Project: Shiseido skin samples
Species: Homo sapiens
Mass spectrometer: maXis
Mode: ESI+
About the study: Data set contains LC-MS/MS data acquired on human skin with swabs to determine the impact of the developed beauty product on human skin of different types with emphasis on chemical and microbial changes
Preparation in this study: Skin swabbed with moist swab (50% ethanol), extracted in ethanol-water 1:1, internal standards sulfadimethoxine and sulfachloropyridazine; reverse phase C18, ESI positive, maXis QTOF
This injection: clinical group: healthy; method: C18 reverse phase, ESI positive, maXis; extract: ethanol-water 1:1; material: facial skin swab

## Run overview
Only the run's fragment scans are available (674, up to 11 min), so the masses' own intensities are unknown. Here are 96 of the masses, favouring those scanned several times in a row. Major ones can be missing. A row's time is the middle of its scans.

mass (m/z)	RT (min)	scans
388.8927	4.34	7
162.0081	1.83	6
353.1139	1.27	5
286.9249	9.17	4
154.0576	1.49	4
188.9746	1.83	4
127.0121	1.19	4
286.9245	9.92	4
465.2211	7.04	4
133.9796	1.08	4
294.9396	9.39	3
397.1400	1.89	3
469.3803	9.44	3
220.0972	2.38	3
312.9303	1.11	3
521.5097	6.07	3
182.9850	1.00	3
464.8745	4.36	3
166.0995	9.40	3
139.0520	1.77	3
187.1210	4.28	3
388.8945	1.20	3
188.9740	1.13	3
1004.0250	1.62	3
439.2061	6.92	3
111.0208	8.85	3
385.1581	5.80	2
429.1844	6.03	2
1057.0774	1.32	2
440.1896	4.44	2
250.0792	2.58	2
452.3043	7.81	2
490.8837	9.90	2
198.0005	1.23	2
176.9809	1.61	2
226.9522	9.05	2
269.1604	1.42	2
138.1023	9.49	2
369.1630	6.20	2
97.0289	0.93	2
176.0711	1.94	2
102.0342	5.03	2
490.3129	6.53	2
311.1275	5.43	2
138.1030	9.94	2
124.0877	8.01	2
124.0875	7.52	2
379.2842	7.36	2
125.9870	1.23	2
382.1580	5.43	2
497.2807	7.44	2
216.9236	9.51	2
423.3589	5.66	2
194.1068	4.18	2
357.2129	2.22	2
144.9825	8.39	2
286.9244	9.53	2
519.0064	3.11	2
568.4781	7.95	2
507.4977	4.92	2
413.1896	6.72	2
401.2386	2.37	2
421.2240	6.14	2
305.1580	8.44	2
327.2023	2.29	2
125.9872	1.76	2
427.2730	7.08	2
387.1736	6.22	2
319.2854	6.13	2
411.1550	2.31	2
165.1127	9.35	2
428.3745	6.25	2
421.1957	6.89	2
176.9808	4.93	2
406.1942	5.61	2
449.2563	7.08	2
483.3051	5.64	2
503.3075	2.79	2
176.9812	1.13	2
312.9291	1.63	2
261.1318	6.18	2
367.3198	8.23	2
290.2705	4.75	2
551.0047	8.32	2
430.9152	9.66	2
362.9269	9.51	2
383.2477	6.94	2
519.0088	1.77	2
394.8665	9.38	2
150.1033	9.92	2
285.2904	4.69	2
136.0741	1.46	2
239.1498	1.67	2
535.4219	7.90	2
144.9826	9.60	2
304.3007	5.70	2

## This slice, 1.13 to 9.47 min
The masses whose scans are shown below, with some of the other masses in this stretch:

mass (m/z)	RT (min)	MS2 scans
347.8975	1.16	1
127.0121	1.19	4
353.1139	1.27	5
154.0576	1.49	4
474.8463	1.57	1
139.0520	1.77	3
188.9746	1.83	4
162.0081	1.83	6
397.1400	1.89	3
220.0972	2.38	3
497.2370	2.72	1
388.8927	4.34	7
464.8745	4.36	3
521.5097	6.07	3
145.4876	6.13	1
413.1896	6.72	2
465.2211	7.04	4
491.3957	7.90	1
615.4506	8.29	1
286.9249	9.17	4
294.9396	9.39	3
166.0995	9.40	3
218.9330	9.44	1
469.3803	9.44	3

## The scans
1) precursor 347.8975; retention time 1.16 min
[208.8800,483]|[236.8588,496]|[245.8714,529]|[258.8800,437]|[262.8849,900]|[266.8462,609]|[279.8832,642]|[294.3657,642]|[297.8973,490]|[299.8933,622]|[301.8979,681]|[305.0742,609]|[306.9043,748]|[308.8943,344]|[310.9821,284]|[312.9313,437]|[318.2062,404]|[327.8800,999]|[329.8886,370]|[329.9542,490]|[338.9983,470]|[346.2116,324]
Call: Losses from the precursor: H2O to 329.8886, CH4S to 299.8933.

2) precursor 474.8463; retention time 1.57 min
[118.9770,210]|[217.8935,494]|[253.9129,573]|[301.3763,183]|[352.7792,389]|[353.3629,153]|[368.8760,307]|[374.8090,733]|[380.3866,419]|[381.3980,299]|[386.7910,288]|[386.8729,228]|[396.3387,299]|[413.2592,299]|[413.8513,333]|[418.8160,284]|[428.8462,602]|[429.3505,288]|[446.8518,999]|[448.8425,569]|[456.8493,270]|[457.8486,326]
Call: Ranked ion formulas (unconfirmed): C8H9BrKN2O10S2+, score 0.54. The first would be C8H9BrN2O10S2 as [M+K]+. If C8H9BrKN2O10S2+: peaks explained: 446.8518 C7H9BrKN2O9S2+, 428.8462 C7H7BrKN2O8S2+, 418.8160 C6H5BrKO10S2+, 413.8513 C7H6BrKNO10S+, 368.8760 C6H7BrKN2O7S+. Losses from the precursor: CO to 446.8518.

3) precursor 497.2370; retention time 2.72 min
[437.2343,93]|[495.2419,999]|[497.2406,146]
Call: Best ion formula, uncertain: C20H42KO11+. This ion alone may not settle the call. Much of the strong signal is not assigned to this ion.

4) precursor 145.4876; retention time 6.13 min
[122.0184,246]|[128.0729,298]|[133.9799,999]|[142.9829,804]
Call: Likely inorganic or metal-containing ion. A better scan would help confirm this. Estimated probability 0.77.

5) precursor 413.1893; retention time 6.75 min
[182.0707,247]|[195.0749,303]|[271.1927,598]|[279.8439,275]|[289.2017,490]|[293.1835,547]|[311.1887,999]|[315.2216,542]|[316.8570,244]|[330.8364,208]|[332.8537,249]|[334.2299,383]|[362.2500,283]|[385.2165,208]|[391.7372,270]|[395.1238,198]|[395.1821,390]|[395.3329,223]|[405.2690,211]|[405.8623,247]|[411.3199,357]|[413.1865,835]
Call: Best ion formula, uncertain: C23H29N2O3S+. A better scan would help confirm this.

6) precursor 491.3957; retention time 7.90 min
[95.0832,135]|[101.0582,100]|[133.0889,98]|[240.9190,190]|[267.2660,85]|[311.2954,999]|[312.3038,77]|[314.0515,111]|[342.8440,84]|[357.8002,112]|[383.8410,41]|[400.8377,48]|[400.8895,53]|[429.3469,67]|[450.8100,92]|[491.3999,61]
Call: Likely formula C27H54O7 ([M+H]+, ion C27H55O7+). Estimated probability 0.92. Class: Glycerolipids. A better scan would help confirm this.
Peak formulas, by exact mass:
101.0582 = C5H9O2+
267.2660 = C18H35O+
311.2954 = C20H39O2+
491.3999 = precursor

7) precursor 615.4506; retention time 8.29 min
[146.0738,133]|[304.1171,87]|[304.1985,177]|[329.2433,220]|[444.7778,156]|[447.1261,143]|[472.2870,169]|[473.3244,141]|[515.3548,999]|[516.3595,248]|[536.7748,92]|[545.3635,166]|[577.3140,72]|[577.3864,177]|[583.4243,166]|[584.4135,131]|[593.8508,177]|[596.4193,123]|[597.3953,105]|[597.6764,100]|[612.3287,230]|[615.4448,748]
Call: Losses from the precursor: CH5N to 584.4135, CH4O to 583.4243.

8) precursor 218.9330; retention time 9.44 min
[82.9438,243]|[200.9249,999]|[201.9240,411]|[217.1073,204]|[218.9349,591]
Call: Likely inorganic or metal-containing ion. Estimated probability 0.80.

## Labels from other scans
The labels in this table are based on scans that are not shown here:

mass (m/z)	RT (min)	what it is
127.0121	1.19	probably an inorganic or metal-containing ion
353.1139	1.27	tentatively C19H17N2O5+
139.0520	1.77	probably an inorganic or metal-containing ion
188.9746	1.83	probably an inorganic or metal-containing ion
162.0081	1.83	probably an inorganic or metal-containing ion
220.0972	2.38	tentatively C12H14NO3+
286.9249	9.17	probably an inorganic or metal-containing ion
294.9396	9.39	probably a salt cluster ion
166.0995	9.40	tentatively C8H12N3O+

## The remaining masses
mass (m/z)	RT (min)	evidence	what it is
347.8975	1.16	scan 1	not assigned
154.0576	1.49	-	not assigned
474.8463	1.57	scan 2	not assigned
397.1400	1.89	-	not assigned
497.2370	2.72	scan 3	tentatively C20H42KO11+ (the spectrum may be mixed)
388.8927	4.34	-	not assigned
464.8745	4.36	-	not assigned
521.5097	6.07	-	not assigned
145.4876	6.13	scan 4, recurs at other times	probably an inorganic or metal-containing ion (perhaps background, or a peak's tail)
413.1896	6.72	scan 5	tentatively C23H29N2O3S+
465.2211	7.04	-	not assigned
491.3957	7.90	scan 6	probably C27H54O7 [M+H]+
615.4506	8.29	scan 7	not assigned
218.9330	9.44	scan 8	probably an inorganic or metal-containing ion
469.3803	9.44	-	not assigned